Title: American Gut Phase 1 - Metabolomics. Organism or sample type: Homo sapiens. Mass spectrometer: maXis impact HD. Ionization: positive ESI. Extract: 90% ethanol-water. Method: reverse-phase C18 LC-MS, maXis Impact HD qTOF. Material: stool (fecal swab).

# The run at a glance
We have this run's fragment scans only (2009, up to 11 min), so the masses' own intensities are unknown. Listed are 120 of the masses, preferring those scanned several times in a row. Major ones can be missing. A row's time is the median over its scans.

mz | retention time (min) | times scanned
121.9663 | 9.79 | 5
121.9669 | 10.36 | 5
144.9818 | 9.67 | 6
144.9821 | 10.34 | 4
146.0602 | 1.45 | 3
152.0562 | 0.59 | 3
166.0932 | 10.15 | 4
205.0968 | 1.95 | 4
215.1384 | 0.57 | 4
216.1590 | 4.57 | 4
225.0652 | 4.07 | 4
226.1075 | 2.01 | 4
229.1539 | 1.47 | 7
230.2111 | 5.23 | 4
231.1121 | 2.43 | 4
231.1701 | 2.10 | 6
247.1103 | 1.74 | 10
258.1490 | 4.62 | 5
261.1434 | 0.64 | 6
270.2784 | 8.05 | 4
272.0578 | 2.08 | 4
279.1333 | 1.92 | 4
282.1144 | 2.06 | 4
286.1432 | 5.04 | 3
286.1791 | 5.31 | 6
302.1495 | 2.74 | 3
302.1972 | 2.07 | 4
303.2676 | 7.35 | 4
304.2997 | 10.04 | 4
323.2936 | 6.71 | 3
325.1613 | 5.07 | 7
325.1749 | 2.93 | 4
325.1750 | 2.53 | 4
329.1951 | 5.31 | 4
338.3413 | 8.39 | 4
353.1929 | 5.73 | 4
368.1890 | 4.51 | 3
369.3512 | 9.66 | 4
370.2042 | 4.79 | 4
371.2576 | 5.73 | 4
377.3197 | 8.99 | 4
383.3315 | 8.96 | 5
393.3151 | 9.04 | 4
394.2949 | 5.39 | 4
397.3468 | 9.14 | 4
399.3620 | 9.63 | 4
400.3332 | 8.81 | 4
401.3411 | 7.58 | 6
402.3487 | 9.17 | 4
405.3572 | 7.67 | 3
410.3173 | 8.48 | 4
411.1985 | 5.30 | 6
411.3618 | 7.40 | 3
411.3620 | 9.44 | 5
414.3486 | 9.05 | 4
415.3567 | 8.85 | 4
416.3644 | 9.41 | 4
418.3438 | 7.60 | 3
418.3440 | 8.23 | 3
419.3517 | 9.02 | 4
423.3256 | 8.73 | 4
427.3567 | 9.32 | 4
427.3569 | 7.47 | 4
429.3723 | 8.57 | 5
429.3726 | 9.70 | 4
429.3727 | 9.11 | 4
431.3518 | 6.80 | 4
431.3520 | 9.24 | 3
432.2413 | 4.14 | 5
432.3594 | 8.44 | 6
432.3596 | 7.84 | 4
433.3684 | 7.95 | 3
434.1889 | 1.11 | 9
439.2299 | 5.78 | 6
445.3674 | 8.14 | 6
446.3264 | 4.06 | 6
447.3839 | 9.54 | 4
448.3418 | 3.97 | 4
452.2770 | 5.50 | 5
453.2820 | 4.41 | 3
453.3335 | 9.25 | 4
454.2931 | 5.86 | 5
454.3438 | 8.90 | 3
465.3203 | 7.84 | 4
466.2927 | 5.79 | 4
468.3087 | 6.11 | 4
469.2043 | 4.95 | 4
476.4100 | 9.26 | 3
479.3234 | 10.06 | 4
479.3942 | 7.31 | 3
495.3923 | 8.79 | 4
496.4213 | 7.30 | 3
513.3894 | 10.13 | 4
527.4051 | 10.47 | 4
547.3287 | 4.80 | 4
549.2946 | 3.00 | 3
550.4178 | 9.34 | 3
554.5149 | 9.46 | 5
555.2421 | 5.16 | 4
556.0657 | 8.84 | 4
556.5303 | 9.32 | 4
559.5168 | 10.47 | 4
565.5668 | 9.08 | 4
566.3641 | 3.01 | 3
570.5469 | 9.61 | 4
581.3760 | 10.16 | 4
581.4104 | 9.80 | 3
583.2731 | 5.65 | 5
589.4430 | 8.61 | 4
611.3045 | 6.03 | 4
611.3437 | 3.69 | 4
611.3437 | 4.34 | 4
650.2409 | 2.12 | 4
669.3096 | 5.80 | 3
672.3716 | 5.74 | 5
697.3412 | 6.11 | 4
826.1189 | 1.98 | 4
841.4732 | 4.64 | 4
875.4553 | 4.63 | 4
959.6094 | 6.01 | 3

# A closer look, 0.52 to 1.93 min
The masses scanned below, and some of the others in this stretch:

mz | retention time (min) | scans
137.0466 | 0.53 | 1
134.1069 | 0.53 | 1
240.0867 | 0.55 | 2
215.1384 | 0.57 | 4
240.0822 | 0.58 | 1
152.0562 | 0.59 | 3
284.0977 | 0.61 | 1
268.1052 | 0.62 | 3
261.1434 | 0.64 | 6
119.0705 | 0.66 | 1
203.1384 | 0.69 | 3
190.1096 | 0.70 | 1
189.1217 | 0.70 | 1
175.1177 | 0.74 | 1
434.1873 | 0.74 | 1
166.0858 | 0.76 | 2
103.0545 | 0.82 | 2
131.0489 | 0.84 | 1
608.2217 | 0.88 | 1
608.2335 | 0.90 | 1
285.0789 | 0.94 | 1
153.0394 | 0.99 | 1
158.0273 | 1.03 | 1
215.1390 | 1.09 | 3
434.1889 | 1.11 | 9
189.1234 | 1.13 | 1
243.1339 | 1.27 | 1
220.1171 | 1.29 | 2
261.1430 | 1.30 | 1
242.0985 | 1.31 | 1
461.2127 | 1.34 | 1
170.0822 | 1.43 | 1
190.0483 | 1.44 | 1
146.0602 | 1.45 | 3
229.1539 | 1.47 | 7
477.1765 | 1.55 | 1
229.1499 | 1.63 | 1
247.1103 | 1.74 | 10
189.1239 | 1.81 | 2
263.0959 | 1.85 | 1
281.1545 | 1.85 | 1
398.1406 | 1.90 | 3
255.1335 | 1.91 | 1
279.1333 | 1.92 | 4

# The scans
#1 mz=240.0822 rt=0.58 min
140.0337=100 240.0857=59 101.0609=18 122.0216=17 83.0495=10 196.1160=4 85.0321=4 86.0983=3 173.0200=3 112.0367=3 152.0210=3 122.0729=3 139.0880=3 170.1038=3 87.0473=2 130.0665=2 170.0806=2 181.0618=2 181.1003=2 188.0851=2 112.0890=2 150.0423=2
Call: Fragments with one fitting formula: 83.0495 C5H7O+.

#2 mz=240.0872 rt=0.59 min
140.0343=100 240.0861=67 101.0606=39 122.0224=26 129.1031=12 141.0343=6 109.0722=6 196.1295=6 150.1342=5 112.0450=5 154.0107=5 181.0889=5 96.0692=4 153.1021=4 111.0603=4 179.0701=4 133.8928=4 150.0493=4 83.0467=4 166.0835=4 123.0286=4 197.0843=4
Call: C11H14NO5+; most likely C11H13NO5 as [M+H]+. No structure assigned. A better scan would help confirm this.
Fragment ions: 101.0606 C5H9O2+; 140.0343 C6H6NO3+; 179.0701 C10H11O3+; 240.0861 C11H14NO5+ precursor

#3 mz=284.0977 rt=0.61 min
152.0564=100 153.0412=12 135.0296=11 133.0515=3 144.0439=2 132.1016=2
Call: C10H14N5O5+; most likely C10H13N5O5 as [M+H]+. No structure assigned. Class: Purine nucleosides.
Ranked candidates for C10H13N5O5 [M+H]+: Guanosine, Nc1nc2c(ncn2C2OC(CO)C(O)C2O)c(=O)[nH]1: 0.43; not listed: 0.57
Fragment ions: 152.0564 C5H6N5O+; 153.0412 C5H5N4O2+

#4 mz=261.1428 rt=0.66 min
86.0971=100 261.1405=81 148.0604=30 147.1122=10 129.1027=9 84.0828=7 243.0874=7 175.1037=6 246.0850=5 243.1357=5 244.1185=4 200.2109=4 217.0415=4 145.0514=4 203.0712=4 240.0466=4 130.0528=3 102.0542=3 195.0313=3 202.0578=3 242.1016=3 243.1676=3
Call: Fragments with one fitting formula: 148.0604 C5H10NO4+.

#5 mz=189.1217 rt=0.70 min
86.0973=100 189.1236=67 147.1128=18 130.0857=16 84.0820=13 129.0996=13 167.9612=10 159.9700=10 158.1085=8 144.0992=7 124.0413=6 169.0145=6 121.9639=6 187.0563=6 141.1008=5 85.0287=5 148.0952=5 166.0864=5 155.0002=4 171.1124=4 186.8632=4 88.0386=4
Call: Mass differences fit C2H2O to 147.1128. Fragments with one fitting formula: 147.1128 C6H15N2O2+.

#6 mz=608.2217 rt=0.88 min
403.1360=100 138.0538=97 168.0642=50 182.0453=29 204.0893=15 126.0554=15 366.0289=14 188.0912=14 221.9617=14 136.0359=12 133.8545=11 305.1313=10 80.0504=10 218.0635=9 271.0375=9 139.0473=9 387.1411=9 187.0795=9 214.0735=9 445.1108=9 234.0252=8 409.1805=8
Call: Fragments with one fitting formula: 126.0554 C6H8NO2+.

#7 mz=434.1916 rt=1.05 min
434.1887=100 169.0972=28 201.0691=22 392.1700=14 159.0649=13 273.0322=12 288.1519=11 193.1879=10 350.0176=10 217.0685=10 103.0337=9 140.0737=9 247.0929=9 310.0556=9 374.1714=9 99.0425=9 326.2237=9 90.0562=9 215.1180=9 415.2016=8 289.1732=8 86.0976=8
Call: Mass differences fit C2H4O2 to 374.1714. Fragments with one fitting formula: 169.0972 C8H13N2O2+.

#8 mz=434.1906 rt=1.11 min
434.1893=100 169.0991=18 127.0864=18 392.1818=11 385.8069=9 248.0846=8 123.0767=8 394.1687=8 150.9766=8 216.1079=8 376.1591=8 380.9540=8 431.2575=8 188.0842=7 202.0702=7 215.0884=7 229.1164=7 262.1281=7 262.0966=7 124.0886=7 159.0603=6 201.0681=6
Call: Best ion formula, uncertain: C25H28N3O2S+. A better scan would help confirm this.

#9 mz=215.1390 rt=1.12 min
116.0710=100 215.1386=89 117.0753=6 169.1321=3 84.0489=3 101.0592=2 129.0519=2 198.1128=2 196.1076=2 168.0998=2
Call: Best ion formula, uncertain: C10H19N2O3+.
Ranked candidates for C10H18N2O3 [M+H]+: Valylproline, CC(C)C(N)C(=O)N1CCCC1C(=O)O: 0.16; not listed: 0.84
Fragment ions: 116.0710 C5H10NO2+; 215.1386 C10H19N2O3+ precursor

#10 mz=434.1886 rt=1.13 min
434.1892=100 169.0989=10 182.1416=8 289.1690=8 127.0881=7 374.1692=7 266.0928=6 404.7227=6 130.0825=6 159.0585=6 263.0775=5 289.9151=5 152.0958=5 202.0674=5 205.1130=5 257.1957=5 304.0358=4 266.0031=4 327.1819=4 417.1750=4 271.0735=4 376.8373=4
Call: Best ion formula, uncertain: C25H28N3O2S+. A better scan would help confirm this.

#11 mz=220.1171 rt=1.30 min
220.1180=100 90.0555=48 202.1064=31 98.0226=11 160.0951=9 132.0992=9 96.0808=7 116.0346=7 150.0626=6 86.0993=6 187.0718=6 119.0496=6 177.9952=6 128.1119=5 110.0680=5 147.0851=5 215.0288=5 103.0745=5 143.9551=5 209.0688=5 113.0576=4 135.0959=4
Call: [M+H]+ of C9H17NO5; best candidate, uncertain: pantothenic acid, CC(C)(CO)C(O)C(=O)NCCC(=O)O.

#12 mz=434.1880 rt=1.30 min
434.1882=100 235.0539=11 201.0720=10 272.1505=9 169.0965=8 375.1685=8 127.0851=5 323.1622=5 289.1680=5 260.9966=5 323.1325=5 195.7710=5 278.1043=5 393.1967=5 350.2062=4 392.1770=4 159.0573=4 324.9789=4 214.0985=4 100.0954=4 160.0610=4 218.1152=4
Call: Best ion formula, uncertain: C25H28N3O2S+. A better scan would help confirm this.

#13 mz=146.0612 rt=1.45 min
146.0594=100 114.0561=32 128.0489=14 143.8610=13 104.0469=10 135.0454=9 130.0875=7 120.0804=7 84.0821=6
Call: Fragments with one fitting formula: 128.0489 C9H6N+.

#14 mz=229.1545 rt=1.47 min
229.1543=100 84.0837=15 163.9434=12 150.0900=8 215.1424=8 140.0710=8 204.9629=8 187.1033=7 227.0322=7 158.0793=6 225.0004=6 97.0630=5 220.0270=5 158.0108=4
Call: Composition C11H21N2O3+; not identified further. A better scan would help confirm this.

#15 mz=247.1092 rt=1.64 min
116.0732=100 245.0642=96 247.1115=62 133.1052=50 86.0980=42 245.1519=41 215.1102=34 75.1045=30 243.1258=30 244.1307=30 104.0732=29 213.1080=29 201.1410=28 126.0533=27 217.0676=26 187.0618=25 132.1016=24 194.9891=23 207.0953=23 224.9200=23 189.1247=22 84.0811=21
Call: Fragments with one fitting formula: 132.1016 C6H14NO2+, 84.0811 C5H10N+. Possible markers: 84.0811 (lysine or pipecolate immonium).

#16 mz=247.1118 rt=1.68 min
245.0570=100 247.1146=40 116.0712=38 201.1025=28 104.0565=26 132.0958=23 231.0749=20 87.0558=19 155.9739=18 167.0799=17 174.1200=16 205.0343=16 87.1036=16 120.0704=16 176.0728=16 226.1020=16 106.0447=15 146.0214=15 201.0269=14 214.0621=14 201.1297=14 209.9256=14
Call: Best ion formula, uncertain: C10H19N2O3S+. A better scan would help confirm this.

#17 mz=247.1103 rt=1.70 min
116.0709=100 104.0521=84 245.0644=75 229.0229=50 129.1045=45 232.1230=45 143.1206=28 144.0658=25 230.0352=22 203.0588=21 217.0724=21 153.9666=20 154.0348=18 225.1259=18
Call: Best ion formula, uncertain: C10H19N2O3S+. A better scan would help confirm this.

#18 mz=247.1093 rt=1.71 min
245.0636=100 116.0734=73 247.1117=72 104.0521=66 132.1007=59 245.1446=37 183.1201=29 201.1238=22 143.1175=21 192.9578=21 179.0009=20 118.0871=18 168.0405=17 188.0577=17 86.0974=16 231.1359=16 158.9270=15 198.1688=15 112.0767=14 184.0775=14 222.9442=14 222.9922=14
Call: Best ion formula, uncertain: C10H19N2O3S+. A better scan would help confirm this.

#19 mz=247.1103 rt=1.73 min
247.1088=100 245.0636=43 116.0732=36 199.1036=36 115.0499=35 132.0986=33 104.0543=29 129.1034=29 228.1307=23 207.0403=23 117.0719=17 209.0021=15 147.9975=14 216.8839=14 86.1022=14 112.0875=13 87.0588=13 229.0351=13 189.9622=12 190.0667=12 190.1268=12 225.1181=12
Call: Fragments with one fitting formula: 115.0499 C4H7N2O2+.

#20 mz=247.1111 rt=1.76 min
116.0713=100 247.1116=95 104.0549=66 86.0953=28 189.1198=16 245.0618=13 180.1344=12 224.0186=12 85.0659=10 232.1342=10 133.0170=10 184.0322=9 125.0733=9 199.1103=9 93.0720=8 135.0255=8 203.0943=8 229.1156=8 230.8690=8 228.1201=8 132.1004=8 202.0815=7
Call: Best ion formula, uncertain: C10H19N2O3S+. A better scan would help confirm this.

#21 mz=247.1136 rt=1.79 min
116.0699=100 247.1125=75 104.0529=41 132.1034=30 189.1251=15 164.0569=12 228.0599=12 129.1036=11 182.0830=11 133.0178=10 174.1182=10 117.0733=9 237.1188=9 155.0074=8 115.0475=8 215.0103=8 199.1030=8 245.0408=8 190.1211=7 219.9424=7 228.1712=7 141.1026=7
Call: No annotation.

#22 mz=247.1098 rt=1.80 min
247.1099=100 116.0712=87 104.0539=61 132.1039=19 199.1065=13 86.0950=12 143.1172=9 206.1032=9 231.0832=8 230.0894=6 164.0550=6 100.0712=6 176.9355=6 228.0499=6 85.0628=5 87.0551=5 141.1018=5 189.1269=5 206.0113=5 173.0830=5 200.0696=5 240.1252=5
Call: Tentatively Methionylproline, CSCCC(N)C(=O)N1CCCC1C(=O)O or a related isomer (C10H18N2O3S, [M+H]+). A better scan would help confirm this.
Fragment ions: 87.0551 C3H7N2O+; 104.0539 C4H10NS+; 116.0712 C5H10NO2+; 141.1018 C7H13N2O+; 143.1172 C7H15N2O+; 247.1099 C10H19N2O3S+ precursor

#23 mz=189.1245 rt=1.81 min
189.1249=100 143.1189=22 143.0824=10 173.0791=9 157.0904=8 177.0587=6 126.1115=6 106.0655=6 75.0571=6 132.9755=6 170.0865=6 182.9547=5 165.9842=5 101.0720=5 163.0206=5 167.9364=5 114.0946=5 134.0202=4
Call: Mass differences fit CH2O2 to 143.1189, C2H6O to 143.0824.

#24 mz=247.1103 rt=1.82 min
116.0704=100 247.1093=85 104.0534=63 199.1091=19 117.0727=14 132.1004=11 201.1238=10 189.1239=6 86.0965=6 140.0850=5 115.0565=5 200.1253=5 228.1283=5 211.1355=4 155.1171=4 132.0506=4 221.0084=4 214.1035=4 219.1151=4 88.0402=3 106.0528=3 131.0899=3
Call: Candidate ion formulas, none certain: C10H19N2O3S+, score 0.36. Fragments with one fitting formula: 116.0704 C5H10NO2+, 86.0965 C5H12N+.

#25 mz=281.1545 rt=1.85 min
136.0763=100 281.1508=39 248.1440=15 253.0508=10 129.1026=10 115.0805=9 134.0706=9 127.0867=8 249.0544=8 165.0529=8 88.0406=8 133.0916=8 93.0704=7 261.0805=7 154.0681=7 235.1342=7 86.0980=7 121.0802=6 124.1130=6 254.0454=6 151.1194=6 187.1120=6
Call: Fragments with one fitting formula: 129.1026 C6H13N2O+, 93.0704 C7H9+.

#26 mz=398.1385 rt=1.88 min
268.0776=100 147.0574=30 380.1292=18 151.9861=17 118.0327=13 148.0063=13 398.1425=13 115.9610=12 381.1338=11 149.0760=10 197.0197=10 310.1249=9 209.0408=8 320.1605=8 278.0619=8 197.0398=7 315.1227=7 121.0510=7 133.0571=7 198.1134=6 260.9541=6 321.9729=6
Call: Mass differences fit H2O to 380.1292. Fragments with one fitting formula: 121.0510 C5H5N4+.

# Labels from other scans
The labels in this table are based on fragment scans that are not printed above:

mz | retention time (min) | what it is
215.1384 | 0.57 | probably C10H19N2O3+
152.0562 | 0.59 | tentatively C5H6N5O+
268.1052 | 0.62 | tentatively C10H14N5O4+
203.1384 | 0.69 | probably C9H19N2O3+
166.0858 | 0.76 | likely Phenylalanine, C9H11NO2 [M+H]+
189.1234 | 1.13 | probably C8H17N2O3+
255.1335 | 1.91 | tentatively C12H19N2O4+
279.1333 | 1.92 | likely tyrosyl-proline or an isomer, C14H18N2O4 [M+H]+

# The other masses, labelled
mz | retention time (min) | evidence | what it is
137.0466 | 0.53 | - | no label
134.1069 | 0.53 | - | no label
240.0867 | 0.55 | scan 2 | probably C11H13NO5 [M+H]+
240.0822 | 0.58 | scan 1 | no label
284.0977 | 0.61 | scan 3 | probably C10H13N5O5 [M+H]+
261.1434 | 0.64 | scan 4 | no label
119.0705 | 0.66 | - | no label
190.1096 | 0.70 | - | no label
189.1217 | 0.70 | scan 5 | no label
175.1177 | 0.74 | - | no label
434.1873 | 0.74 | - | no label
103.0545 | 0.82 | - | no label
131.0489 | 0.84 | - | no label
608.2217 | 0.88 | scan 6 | no label
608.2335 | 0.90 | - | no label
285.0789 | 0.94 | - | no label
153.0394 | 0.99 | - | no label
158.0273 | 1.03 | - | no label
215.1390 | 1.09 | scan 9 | tentatively C10H19N2O3+
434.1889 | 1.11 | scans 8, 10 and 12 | tentatively C25H28N3O2S+
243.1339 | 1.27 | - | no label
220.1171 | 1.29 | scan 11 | tentatively pantothenic acid, C9H17NO5 [M+H]+
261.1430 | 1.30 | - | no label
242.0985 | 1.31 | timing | probably [M+Na]+ of the molecule that gives 220.1171 (tentatively pantothenic acid)
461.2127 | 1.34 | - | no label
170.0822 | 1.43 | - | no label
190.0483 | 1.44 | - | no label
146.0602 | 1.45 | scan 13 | no label
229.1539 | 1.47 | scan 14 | probably C11H21N2O3+
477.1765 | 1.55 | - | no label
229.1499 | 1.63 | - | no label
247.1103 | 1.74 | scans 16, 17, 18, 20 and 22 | tentatively Methionylproline or an isomer, C10H18N2O3S [M+H]+
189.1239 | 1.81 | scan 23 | no label
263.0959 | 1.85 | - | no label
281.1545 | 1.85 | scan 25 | no label
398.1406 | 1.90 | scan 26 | no label

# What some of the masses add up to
- At 1.29 min, 2 masses probably come from one molecule, tentatively pantothenic acid (C9H17NO5): 220.1171 [M+H]+ and 242.0985 [M+Na]+.